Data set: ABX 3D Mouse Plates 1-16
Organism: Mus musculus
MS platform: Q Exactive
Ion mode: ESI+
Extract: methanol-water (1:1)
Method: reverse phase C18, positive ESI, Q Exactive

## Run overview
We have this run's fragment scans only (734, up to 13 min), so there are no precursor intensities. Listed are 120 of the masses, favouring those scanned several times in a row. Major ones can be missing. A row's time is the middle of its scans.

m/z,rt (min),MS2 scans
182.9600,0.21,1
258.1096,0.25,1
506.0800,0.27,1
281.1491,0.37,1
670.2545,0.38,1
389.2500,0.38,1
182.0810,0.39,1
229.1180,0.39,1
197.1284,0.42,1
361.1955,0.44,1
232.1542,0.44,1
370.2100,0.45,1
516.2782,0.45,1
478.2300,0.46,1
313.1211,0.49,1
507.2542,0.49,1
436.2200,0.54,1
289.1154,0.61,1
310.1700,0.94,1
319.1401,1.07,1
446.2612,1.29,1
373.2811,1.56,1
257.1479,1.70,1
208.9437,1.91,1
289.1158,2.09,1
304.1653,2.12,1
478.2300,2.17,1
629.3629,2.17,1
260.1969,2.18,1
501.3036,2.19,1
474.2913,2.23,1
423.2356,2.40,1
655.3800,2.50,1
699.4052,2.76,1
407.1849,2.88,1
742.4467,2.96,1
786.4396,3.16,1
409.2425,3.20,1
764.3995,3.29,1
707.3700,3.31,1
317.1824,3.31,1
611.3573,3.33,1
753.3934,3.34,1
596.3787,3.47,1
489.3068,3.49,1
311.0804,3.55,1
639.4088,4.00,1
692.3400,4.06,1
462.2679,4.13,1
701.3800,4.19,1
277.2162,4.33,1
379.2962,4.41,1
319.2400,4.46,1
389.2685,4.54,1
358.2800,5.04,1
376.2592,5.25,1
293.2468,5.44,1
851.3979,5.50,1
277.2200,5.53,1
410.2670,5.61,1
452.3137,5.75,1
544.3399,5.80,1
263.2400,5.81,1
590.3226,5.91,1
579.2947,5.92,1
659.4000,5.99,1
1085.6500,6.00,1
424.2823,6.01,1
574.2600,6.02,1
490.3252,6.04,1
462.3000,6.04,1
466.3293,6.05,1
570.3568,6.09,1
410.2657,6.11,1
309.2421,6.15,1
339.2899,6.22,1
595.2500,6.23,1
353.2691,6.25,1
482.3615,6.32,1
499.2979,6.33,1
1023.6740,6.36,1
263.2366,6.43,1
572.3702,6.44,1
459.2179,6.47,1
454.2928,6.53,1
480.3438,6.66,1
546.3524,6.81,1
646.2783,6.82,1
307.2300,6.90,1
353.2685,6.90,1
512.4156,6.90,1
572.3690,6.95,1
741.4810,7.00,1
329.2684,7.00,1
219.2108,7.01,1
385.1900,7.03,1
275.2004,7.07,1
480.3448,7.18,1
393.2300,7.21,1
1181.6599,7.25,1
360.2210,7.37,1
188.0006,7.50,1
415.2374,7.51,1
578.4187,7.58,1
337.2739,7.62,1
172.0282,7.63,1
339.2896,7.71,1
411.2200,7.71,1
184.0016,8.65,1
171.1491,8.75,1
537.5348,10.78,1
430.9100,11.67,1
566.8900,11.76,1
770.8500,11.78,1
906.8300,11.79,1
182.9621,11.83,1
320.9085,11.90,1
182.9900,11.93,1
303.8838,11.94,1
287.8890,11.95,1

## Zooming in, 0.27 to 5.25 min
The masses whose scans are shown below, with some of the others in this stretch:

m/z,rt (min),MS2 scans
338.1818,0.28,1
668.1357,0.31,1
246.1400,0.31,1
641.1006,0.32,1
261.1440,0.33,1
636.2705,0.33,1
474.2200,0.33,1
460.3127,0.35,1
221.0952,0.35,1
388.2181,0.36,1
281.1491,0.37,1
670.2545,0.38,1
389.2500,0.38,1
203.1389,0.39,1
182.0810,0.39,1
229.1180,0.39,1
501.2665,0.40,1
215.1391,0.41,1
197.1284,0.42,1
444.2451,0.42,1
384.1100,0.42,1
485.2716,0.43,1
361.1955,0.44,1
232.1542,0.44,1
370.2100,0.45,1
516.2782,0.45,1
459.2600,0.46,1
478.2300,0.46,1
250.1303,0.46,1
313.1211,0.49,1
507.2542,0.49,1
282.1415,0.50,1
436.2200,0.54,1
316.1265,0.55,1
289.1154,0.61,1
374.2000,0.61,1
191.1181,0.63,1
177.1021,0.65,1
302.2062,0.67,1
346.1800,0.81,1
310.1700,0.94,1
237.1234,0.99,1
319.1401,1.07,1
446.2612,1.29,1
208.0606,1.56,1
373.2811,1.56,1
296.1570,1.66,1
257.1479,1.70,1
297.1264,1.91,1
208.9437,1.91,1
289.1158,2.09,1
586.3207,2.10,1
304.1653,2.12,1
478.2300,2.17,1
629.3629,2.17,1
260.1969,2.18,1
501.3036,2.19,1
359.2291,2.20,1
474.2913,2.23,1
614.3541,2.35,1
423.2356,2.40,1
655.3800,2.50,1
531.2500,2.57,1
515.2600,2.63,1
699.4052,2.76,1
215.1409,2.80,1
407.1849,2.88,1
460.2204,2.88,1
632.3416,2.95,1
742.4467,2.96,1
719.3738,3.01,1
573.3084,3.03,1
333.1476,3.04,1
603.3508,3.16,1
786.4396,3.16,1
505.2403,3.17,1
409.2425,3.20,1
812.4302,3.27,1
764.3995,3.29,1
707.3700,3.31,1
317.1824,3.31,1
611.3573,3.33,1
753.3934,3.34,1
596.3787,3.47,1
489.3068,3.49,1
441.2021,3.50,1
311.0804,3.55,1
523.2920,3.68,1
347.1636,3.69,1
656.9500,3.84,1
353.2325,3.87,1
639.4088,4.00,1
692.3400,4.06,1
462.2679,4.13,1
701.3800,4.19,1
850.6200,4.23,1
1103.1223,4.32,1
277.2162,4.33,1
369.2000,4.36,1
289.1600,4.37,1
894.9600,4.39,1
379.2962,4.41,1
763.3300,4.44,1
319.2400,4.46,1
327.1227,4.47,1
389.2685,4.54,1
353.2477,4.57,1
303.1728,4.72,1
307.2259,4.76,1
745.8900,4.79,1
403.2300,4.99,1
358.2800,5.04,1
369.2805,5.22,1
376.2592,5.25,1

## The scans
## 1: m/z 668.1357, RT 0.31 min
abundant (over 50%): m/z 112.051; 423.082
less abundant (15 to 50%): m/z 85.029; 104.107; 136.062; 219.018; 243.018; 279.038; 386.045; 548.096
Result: Small ions: 136.062 C5H6N5+, 112.051 C4H6N3O+, 104.107 C5H14NO+, 85.029 C4H5O2+. Commonly read as 136.062 (protonated adenine), 104.107 (choline), though other structures fit. No confident formula. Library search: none.

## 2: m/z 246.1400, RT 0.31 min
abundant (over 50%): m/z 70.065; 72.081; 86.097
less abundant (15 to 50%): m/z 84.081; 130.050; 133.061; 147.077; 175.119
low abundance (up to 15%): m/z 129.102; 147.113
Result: Small ions: 129.102 C6H13N2O+. No confident formula. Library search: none.

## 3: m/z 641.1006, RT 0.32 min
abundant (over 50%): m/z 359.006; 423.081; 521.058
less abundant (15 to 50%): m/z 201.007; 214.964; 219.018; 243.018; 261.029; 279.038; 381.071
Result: No confident formula. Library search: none.

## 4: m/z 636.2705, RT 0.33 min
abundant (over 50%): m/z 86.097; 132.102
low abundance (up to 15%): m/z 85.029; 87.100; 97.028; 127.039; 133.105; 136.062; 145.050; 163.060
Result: Tentative formulas, best first: C24H46NO18+, score 0.80; C37H38N3O7+, score 0.12. If C24H46NO18+: peaks explained: 145.050 C6H9O4+, 132.102 C6H14NO2+, 127.039 C6H7O3+, 86.097 C5H12N+, 85.029 C4H5O2+. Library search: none.

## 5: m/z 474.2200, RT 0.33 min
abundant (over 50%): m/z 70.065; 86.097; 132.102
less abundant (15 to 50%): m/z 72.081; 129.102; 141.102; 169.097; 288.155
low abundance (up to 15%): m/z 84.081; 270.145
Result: Tentative composition C19H32N5O9+. This ion alone may not settle the call.
Fragment ions: 70.065: C4H8N+ | 72.081: C4H10N+ | 84.081: C5H10N+ | 86.097: C5H12N+ | 129.102: C6H13N2O+ | 132.102: C6H14NO2+ | 141.102: C7H13N2O+ | 169.097: C8H13N2O2+ | 270.145: C12H20N3O4+ | 288.155: C12H22N3O5+

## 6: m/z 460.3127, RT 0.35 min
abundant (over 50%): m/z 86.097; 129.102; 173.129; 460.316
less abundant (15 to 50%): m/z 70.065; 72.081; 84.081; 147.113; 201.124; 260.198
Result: Small ions: 173.129 C8H17N2O2+, 147.113 C6H15N2O2+, 129.102 C6H13N2O+, 86.097 C5H12N+, 84.081 C5H10N+, 72.081 C4H10N+, 70.065 C4H8N+. Commonly read as 86.097 (leucine or isoleucine immonium), 84.081 (lysine or pipecolate immonium), 70.065 (proline immonium), though other structures fit. Tentative formulas, best first: C21H42N5O6+, score 0.18. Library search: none. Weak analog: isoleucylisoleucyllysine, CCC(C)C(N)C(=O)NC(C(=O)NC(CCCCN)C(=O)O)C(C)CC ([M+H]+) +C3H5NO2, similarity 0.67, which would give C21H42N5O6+.

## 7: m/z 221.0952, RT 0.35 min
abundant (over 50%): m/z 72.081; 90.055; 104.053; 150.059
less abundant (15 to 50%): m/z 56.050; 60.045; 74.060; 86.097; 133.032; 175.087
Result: Tentatively Alanyl-methionine, CSCCC(NC(=O)C(C)N)C(=O)O or a related isomer (C8H16N2O3S, [M+H]+). Class: Carboxylic acids and derivatives.
Fragment ions: 56.050: C3H6N+ | 60.045: C2H6NO+ | 72.081: C4H10N+ | 74.060: C3H8NO+ | 86.097: C5H12N+ | 90.055: C3H8NO2+ | 104.053: C4H10NS+ | 133.032: C5H9O2S+ (C3H8N2O lost) | 150.059: C5H12NO2S+ (C3H5NO lost)

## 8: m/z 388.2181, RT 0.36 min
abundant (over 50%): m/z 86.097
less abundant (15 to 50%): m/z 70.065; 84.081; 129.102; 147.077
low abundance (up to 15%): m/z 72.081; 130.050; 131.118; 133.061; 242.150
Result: Tentatively Gln-Leu-Gln, CC(C)CC(NC(=O)C(N)CCC(N)=O)C(=O)NC(CCC(N)=O)C(=O)O or a related isomer (C16H29N5O6, [M+H]+). Class: Polypeptides.
Fragment ions: 70.065: C4H8N+ | 72.081: C4H10N+ | 84.081: C5H10N+ | 86.097: C5H12N+ | 129.102: C6H13N2O+ | 130.050: C5H8NO3+ | 131.118: C6H15N2O+ | 133.061: C4H9N2O3+ | 147.077: C5H11N2O3+ | 242.150: C11H20N3O3+
Structure candidates for C16H29N5O6 [M+H]+, most likely first: 14% Gln-Leu-Gln, CC(C)CC(NC(=O)C(N)CCC(N)=O)C(=O)NC(CCC(N)=O)C(=O)O | 86% none of these

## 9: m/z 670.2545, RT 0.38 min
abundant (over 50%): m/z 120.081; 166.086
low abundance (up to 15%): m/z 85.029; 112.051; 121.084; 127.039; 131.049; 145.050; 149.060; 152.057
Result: Small ions: 120.081 C8H10N+, 112.051 C4H6N3O+. Commonly read as 120.081 (phenylalanine immonium), though other structures fit. Tentative formulas, best first: C40H36N3O7+, score 0.10. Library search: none.

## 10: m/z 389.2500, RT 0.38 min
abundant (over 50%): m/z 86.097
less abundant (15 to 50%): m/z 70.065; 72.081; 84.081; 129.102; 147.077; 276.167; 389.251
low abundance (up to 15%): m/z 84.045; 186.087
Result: Tentative composition C16H33N6O5+.
Fragment ions: 70.065: C4H8N+ | 72.081: C4H10N+ | 84.045: C4H6NO+ | 84.081: C5H10N+ | 86.097: C5H12N+ | 129.102: C6H13N2O+ | 147.077: C5H11N2O3+ | 186.087: C7H12N3O3+ | 276.167: C10H22N5O4+ | 389.251: C16H33N6O5+ (precursor)

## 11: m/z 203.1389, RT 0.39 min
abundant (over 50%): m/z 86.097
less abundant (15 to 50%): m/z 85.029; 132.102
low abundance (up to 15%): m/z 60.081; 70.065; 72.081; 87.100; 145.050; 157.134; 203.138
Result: Tentatively Ala-Leu, CC(C)CC(NC(=O)C(C)N)C(=O)O or a related isomer (C9H18N2O3, [M+H]+). Class: Carboxylic acids and derivatives.
Fragment ions: 60.081: C3H10N+ | 70.065: C4H8N+ | 72.081: C4H10N+ | 85.029: C4H5O2+ | 86.097: C5H12N+ | 132.102: C6H14NO2+ (C3H5NO lost) | 157.134: C8H17N2O+ (CH2O2 lost) | 203.138: C9H19N2O3+ (precursor)

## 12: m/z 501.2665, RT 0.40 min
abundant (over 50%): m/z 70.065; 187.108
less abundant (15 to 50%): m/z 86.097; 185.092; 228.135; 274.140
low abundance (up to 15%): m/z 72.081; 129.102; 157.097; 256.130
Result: Tentative composition C21H37N6O8+. Class: Polypeptides.
Fragment ions: 70.065: C4H8N+ | 72.081: C4H10N+ | 86.097: C5H12N+ | 129.102: C6H13N2O+ | 157.097: C7H13N2O2+ | 185.092: C8H13N2O3+ | 187.108: C8H15N2O3+ | 228.135: C10H18N3O3+ | 256.130: C11H18N3O4+ | 274.140: C11H20N3O5+

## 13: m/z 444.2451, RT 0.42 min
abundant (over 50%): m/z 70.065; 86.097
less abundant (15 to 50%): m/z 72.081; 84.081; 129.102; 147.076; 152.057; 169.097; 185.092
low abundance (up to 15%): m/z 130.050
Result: Likely formula C19H33N5O7 ([M+H]+, ion C19H34N5O7+). A better scan would help confirm this.
Fragment ions: 70.065: C4H8N+ | 72.081: C4H10N+ | 84.081: C5H10N+ | 86.097: C5H12N+ | 129.102: C6H13N2O+ | 130.050: C5H8NO3+ | 147.076: C5H11N2O3+ | 152.057: C5H6N5O+ | 169.097: C8H13N2O2+ | 185.092: C8H13N2O3+

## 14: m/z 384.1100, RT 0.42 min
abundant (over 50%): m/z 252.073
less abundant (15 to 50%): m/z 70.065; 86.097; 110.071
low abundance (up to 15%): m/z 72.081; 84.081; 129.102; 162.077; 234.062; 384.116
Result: Small ions: 162.077 C7H8N5+, 129.102 C6H13N2O+, 110.071 C5H8N3+, 86.097 C5H12N+, 84.081 C5H10N+, 72.081 C4H10N+, 70.065 C4H8N+. Commonly read as 110.071 (histidine immonium), 70.065 (proline immonium), though other structures fit. No confident formula. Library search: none.

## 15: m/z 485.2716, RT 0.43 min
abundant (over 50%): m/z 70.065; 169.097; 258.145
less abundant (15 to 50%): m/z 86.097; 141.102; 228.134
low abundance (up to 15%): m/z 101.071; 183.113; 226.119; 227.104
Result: Likely formula C21H36N6O7 ([M+H]+, ion C21H37N6O7+). Class: Polypeptides.
Fragment ions: 70.065: C4H8N+ | 86.097: C5H12N+ | 101.071: C4H9N2O+ | 141.102: C7H13N2O+ | 169.097: C8H13N2O2+ | 183.113: C9H15N2O2+ | 226.119: C10H16N3O3+ | 228.134: C10H18N3O3+ | 258.145: C11H20N3O4+

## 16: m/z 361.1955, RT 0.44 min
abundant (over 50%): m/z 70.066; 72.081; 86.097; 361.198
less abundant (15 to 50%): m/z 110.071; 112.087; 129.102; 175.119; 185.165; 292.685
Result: Small ions: 129.102 C6H13N2O+, 112.087 C5H10N3+, 110.071 C5H8N3+, 86.097 C5H12N+, 72.081 C4H10N+, 70.066 C4H8N+. Commonly read as 110.071 (histidine immonium), 86.097 (leucine or isoleucine immonium), 70.066 (proline immonium), though other structures fit. Tentative formulas, best first: C16H29N2O7+, score 0.36. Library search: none.

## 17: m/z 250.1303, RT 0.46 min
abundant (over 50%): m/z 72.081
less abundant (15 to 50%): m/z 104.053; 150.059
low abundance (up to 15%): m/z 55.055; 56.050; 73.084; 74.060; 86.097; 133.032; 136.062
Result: Small ions: 72.081 C4H10N+, 56.050 C3H6N+. No confident formula. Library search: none.

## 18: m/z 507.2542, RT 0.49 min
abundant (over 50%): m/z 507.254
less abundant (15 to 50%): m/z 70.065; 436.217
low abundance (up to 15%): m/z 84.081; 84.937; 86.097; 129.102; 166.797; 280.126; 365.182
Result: Appears at about the same time as scan 15, and together they fit one molecule, C21H36N6O7, as [M+H]+ there and [M+Na]+ here. The ion is then C21H36N6NaO7+.
Fragment ions: 70.065: C4H8N+ | 84.081: C5H10N+ | 86.097: C5H12N+ | 129.102: C6H13N2O+ | 365.182: C17H25N4O5+ | 436.217: C18H31N5NaO6+ (C3H5NO lost) | 507.254: C21H36N6NaO7+ (precursor)

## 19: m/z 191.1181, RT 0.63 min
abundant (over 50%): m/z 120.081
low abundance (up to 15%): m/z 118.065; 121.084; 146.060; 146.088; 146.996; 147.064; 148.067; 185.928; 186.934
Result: Likely formula C11H14N2O ([M+H]+, ion C11H15N2O+).
Fragment ions: 120.081: C8H10N+ (C3H5NO lost) | 146.060: C9H8NO+ (C2H7N lost)

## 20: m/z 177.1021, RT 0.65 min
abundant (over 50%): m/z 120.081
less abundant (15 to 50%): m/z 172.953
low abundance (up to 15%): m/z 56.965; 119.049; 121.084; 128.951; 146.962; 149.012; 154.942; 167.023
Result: Tentative composition C10H13N2O+.
Fragment ions: 120.081: C8H10N+ (C2H3NO lost)

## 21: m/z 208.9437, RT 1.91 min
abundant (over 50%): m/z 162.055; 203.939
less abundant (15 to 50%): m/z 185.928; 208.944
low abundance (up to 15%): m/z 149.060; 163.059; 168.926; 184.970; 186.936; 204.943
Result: Reads as inorganic or metal-containing ion.

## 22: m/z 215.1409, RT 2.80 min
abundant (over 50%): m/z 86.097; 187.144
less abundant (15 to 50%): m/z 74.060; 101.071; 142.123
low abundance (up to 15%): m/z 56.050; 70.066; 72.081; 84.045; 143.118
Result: Small ions: 143.118 C7H15N2O+, 142.123 C8H16NO+, 101.071 C4H9N2O+, 86.097 C5H12N+, 84.045 C4H6NO+, 74.060 C3H8NO+, 72.081 C4H10N+, 70.066 C4H8N+, 56.050 C3H6N+. Commonly read as 86.097 (leucine or isoleucine immonium), though other structures fit. No confident formula. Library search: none.

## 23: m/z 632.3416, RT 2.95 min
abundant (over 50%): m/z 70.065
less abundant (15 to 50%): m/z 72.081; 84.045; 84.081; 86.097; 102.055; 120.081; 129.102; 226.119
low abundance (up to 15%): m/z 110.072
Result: Tentative composition C30H46N7O8+.
Fragment ions: 70.065: C4H8N+ | 72.081: C4H10N+ | 84.045: C4H6NO+ | 84.081: C5H10N+ | 86.097: C5H12N+ | 102.055: C4H8NO2+ | 110.072: C5H8N3+ | 120.081: C8H10N+ | 129.102: C6H13N2O+ | 226.119: C10H16N3O3+

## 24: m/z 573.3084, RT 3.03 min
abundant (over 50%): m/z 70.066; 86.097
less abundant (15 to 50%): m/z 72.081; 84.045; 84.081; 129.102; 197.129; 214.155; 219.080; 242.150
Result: Small ions: 129.102 C6H13N2O+, 86.097 C5H12N+, 84.081 C5H10N+, 84.045 C4H6NO+, 72.081 C4H10N+, 70.066 C4H8N+. Commonly read as 86.097 (leucine or isoleucine immonium), 84.081 (lysine or pipecolate immonium), 84.045 (glutamate or glutamine fragment), though other structures fit. Tentative formulas, best first: C21H45N6O12+, score 0.27. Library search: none.

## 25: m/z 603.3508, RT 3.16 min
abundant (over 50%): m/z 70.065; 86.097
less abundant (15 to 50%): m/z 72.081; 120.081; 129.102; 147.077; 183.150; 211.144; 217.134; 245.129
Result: Likely formula C30H46N6O7 ([M+H]+, ion C30H47N6O7+).
Fragment ions: 70.065: C4H8N+ | 72.081: C4H10N+ | 86.097: C5H12N+ | 120.081: C8H10N+ | 129.102: C6H13N2O+ | 147.077: C5H11N2O3+ | 183.150: C10H19N2O+ | 211.144: C11H19N2O2+ | 217.134: C13H17N2O+ | 245.129: C14H17N2O2+

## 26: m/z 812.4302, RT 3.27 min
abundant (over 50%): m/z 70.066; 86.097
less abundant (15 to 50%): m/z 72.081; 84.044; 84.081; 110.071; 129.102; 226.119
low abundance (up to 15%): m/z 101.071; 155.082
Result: Tentative composition C39H58N9O10+. This ion alone may not settle the call.
Fragment ions: 70.066: C4H8N+ | 72.081: C4H10N+ | 84.044: C4H6NO+ | 84.081: C5H10N+ | 86.097: C5H12N+ | 101.071: C4H9N2O+ | 110.071: C5H8N3+ | 129.102: C6H13N2O+ | 155.082: C7H11N2O2+ | 226.119: C10H16N3O3+

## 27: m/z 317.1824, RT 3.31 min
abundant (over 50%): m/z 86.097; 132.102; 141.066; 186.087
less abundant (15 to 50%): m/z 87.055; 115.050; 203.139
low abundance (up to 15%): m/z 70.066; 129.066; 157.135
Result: Likely formula C13H24N4O5 ([M+H]+, ion C13H25N4O5+). Class: Polypeptides.
Fragment ions: 70.066: C4H8N+ | 86.097: C5H12N+ | 87.055: C3H7N2O+ | 115.050: C4H7N2O2+ | 129.066: C5H9N2O2+ | 132.102: C6H14NO2+ | 141.066: C6H9N2O2+ | 186.087: C7H12N3O3+ | 203.139: C9H19N2O3+

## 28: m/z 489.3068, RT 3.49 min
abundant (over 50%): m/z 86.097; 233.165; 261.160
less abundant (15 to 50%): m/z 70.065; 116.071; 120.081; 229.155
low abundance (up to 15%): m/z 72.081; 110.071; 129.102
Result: Likely formula C26H40N4O5 ([M+H]+, ion C26H41N4O5+). Class: Polypeptides.
Fragment ions: 70.065: C4H8N+ | 72.081: C4H10N+ | 86.097: C5H12N+ | 110.071: C5H8N3+ | 116.071: C5H10NO2+ | 120.081: C8H10N+ | 129.102: C6H13N2O+ | 229.155: C11H21N2O3+ | 233.165: C14H21N2O+ | 261.160: C15H21N2O2+
Structure candidates for C26H40N4O5 [M+H]+, most likely first: 9% CCC(C)C(N)C(=O)NC(Cc1ccccc1)C(=O)NC(C(=O)N1CCCC1C(=O)O)C(C)CC (in silico) | 3% CCC(C)C(N)C(=O)NC(Cc1ccccc1)C(=O)NC(CC(C)C)C(=O)N1CCCC1C(=O)O (in silico) | 3% CCC(C)C(NC(=O)C(Cc1ccccc1)NC(=O)C(N)CC(C)C)C(=O)N1CCCC1C(=O)O (in silico) | 85% none of these

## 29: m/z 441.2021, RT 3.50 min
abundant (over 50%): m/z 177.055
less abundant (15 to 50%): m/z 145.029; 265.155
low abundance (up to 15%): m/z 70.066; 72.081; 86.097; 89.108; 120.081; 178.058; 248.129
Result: Tentative: Diferuloyl putrescine (C24H28N2O6, [M+H]+), COc1cc(C=CC(=O)NCCCCNC(=O)C=Cc2ccc(O)c(OC)c2)ccc1O, or a close isomer. (Phenols).
Fragment ions: 145.029: C9H5O2+ | 177.055: C10H9O3+ | 248.129: C14H18NO3+ | 265.155: C14H21N2O3+

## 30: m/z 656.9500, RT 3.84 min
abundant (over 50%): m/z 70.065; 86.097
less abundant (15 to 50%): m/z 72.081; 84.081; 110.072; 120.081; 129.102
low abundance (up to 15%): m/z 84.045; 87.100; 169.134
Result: Small ions: 169.134 C9H17N2O+, 129.102 C6H13N2O+, 120.081 C8H10N+, 110.072 C5H8N3+, 86.097 C5H12N+, 84.081 C5H10N+, 84.045 C4H6NO+, 72.081 C4H10N+, 70.065 C4H8N+. Commonly read as 120.081 (phenylalanine immonium), 110.072 (histidine immonium), 86.097 (leucine or isoleucine immonium), though other structures fit. No confident formula. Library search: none.

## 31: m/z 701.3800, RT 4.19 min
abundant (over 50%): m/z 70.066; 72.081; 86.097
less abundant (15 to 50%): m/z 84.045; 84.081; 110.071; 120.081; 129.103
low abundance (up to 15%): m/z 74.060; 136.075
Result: Small ions: 129.103 C6H13N2O+, 120.081 C8H10N+, 110.071 C5H8N3+, 86.097 C5H12N+, 84.081 C5H10N+, 84.045 C4H6NO+, 74.060 C3H8NO+, 72.081 C4H10N+, 70.066 C4H8N+. Commonly read as 120.081 (phenylalanine immonium), 110.071 (histidine immonium), 86.097 (leucine or isoleucine immonium), though other structures fit. No confident formula. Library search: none.

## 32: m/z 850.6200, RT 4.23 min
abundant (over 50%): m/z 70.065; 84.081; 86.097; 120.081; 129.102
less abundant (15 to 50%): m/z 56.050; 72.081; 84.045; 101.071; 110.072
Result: Small ions: 129.102 C6H13N2O+, 120.081 C8H10N+, 110.072 C5H8N3+, 101.071 C4H9N2O+, 86.097 C5H12N+, 84.081 C5H10N+, 84.045 C4H6NO+, 72.081 C4H10N+, 70.065 C4H8N+, 56.050 C3H6N+. Commonly read as 120.081 (phenylalanine immonium), 110.072 (histidine immonium), 86.097 (leucine or isoleucine immonium), though other structures fit. No confident formula. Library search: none.

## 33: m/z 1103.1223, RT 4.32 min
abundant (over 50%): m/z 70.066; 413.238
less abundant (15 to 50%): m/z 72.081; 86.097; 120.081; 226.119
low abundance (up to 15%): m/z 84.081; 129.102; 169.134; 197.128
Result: Small ions: 169.134 C9H17N2O+, 129.102 C6H13N2O+, 120.081 C8H10N+, 86.097 C5H12N+, 84.081 C5H10N+, 72.081 C4H10N+, 70.066 C4H8N+. Commonly read as 120.081 (phenylalanine immonium), 86.097 (leucine or isoleucine immonium), 70.066 (proline immonium), though other structures fit. No confident formula. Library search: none.

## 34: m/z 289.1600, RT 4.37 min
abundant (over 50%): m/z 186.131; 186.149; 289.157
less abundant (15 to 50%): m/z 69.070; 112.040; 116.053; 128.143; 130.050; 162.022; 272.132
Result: Small ions: 130.050 C5H8NO3+, 112.040 C5H6NO2+, 69.070 C5H9+. No confident formula. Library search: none.

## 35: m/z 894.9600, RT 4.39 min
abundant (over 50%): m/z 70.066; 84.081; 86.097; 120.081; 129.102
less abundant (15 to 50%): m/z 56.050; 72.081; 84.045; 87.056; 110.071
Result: Small ions: 129.102 C6H13N2O+, 120.081 C8H10N+, 110.071 C5H8N3+, 87.056 C3H7N2O+, 86.097 C5H12N+, 84.081 C5H10N+, 84.045 C4H6NO+, 72.081 C4H10N+, 70.066 C4H8N+, 56.050 C3H6N+. Commonly read as 120.081 (phenylalanine immonium), 110.071 (histidine immonium), 86.097 (leucine or isoleucine immonium), though other structures fit. No confident formula. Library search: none.

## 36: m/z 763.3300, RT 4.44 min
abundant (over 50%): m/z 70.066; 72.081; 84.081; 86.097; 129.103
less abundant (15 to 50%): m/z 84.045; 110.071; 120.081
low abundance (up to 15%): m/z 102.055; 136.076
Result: Small ions: 136.076 C8H10NO+, 129.103 C6H13N2O+, 120.081 C8H10N+, 110.071 C5H8N3+, 102.055 C4H8NO2+, 86.097 C5H12N+, 84.081 C5H10N+, 84.045 C4H6NO+, 72.081 C4H10N+, 70.066 C4H8N+. Commonly read as 120.081 (phenylalanine immonium), 110.071 (histidine immonium), 86.097 (leucine or isoleucine immonium), though other structures fit. No confident formula. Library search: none.

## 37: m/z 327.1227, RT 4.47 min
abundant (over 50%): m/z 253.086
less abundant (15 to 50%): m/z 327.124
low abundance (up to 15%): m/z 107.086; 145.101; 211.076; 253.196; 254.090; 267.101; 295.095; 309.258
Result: Likely formula C19H18O5 ([M+H]+, ion C19H19O5+).
Fragment ions: 211.076: C14H11O2+ | 253.086: C16H13O3+ (C3H6O2 lost) | 327.124: C19H19O5+ (precursor)

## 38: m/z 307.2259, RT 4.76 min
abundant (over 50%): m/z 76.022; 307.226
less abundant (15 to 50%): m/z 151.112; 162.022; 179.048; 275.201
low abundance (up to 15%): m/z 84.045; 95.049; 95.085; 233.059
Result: Tentative composition C19H31O3+. A better scan would help confirm this.

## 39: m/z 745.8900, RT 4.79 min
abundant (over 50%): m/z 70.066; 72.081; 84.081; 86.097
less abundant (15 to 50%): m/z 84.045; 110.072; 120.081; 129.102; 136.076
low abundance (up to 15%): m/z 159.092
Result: Small ions: 159.092 C10H11N2+, 136.076 C8H10NO+, 129.102 C6H13N2O+, 120.081 C8H10N+, 110.072 C5H8N3+, 86.097 C5H12N+, 84.081 C5H10N+, 84.045 C4H6NO+, 72.081 C4H10N+, 70.066 C4H8N+. Commonly read as 136.076 (tyrosine immonium), 120.081 (phenylalanine immonium), 110.072 (histidine immonium), though other structures fit. No confident formula. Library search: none.

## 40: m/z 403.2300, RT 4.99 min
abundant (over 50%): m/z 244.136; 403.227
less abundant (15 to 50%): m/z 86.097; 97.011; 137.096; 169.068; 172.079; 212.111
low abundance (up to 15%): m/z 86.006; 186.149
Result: Small ions: 137.096 C9H13O+, 86.097 C5H12N+. Commonly read as 86.097 (leucine or isoleucine immonium), though other structures fit. No confident formula. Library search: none.

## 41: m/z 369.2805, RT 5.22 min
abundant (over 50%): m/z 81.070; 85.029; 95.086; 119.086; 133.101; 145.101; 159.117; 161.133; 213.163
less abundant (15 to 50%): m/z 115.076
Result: Likely formula C25H40O4 ([M+H-2H2O]+, ion C25H37O2+). Class: Steroids and steroid derivatives.
Fragment ions: 81.070: C6H9+ | 85.029: C4H5O2+ | 95.086: C7H11+ | 115.076: C6H11O2+ | 119.086: C9H11+ | 133.101: C10H13+ | 145.101: C11H13+ | 159.117: C12H15+ | 161.133: C12H17+ | 213.163: C16H21+

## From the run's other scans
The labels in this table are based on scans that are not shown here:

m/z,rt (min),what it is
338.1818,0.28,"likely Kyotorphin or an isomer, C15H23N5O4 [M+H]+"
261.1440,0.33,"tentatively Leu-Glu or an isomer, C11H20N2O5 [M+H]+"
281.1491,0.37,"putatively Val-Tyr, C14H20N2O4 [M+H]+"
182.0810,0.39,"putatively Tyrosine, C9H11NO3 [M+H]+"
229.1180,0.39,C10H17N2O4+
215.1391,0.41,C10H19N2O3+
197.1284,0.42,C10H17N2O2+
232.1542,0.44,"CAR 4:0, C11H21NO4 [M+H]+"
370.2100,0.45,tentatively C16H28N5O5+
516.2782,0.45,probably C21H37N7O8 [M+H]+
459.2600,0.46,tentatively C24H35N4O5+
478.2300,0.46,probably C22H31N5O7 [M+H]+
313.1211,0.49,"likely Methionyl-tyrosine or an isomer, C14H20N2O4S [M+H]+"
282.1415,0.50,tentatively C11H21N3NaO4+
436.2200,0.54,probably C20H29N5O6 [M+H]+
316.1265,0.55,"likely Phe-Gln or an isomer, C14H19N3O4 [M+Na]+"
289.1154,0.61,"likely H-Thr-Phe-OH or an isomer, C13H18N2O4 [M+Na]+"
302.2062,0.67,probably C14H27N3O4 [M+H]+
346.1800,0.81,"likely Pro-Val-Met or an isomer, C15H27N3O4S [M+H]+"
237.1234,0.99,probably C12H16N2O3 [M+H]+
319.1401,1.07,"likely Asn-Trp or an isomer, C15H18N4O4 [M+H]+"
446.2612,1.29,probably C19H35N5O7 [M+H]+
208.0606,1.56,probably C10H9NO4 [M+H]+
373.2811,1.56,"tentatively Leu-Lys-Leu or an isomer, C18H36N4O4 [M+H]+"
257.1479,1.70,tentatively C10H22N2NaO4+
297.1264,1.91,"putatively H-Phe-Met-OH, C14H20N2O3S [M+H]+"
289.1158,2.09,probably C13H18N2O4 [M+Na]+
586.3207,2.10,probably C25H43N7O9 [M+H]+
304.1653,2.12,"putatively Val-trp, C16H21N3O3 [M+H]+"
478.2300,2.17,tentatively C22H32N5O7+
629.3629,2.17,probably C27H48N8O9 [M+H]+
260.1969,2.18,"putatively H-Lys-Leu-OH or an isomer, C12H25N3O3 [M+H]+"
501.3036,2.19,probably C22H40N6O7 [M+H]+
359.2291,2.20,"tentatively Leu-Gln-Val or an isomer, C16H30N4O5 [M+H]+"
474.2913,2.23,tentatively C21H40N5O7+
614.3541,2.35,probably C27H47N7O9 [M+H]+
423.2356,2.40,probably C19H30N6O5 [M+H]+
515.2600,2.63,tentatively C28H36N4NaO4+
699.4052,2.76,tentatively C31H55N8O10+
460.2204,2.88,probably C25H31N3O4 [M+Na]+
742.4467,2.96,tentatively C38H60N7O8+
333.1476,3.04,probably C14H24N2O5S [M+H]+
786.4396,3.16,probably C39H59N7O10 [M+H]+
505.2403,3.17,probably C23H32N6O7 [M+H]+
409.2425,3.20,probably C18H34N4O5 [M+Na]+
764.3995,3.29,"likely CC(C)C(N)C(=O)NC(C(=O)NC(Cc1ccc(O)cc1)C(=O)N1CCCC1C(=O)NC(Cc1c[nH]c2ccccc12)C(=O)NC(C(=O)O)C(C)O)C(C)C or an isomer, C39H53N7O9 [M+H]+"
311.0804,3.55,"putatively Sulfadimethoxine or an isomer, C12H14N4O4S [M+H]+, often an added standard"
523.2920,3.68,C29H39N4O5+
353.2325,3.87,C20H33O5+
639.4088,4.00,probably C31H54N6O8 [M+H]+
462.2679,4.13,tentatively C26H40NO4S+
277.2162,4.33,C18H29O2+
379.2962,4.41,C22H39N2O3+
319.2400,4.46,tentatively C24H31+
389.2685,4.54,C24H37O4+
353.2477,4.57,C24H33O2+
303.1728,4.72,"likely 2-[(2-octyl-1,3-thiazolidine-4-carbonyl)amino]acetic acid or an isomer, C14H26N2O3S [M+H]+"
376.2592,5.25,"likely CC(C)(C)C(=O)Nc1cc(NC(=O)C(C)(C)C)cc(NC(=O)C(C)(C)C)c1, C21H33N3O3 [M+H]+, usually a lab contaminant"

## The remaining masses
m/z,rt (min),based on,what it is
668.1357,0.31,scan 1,not assigned
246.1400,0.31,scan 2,not assigned
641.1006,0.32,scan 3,not assigned
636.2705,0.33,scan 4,not assigned
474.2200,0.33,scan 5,tentatively C19H32N5O9+
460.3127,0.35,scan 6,not assigned
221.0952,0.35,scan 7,"tentatively Alanyl-methionine or an isomer, C8H16N2O3S [M+H]+"
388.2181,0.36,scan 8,"tentatively Gln-Leu-Gln or an isomer, C16H29N5O6 [M+H]+"
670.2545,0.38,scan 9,not assigned
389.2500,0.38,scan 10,tentatively C16H33N6O5+
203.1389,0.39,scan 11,"tentatively Ala-Leu or an isomer, C9H18N2O3 [M+H]+"
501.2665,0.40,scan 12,tentatively C21H37N6O8+
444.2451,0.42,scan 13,probably C19H33N5O7 [M+H]+
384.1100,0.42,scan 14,not assigned
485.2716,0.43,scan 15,probably C21H36N6O7 [M+H]+
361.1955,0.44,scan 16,not assigned
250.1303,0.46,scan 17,not assigned
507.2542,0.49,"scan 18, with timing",probably [M+Na]+ of the molecule that gives 485.2716 (C21H36N6O7)
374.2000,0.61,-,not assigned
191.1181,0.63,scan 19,probably C11H14N2O [M+H]+
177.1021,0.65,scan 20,tentatively C10H13N2O+
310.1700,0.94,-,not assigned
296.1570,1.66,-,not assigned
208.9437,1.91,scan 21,probably an inorganic or metal-containing ion
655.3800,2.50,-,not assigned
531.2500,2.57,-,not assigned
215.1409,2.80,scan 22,not assigned
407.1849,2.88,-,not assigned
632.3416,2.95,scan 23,tentatively C30H46N7O8+
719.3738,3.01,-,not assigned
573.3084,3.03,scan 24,not assigned
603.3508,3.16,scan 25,probably C30H46N6O7 [M+H]+
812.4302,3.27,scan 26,tentatively C39H58N9O10+
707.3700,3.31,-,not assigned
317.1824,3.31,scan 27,probably C13H24N4O5 [M+H]+
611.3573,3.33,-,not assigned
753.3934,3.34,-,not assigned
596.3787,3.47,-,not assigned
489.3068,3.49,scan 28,probably C26H40N4O5 [M+H]+
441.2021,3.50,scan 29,"tentatively Diferuloyl putrescine or an isomer, C24H28N2O6 [M+H]+"
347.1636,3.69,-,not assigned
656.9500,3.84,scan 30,not assigned
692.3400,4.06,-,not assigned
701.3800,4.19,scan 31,not assigned
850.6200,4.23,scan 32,not assigned
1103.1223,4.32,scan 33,not assigned
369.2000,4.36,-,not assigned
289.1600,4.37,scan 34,not assigned
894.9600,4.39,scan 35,not assigned
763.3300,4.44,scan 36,not assigned
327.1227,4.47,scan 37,probably C19H18O5 [M+H]+
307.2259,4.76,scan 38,tentatively C19H31O3+
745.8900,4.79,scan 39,not assigned
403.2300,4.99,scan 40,not assigned
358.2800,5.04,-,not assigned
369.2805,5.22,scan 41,probably C25H40O4 [M+H-2H2O]+

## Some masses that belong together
- At 0.43 min, 2 masses probably come from one molecule, C21H36N6O7: 485.2716 [M+H]+ and 507.2542 [M+Na]+.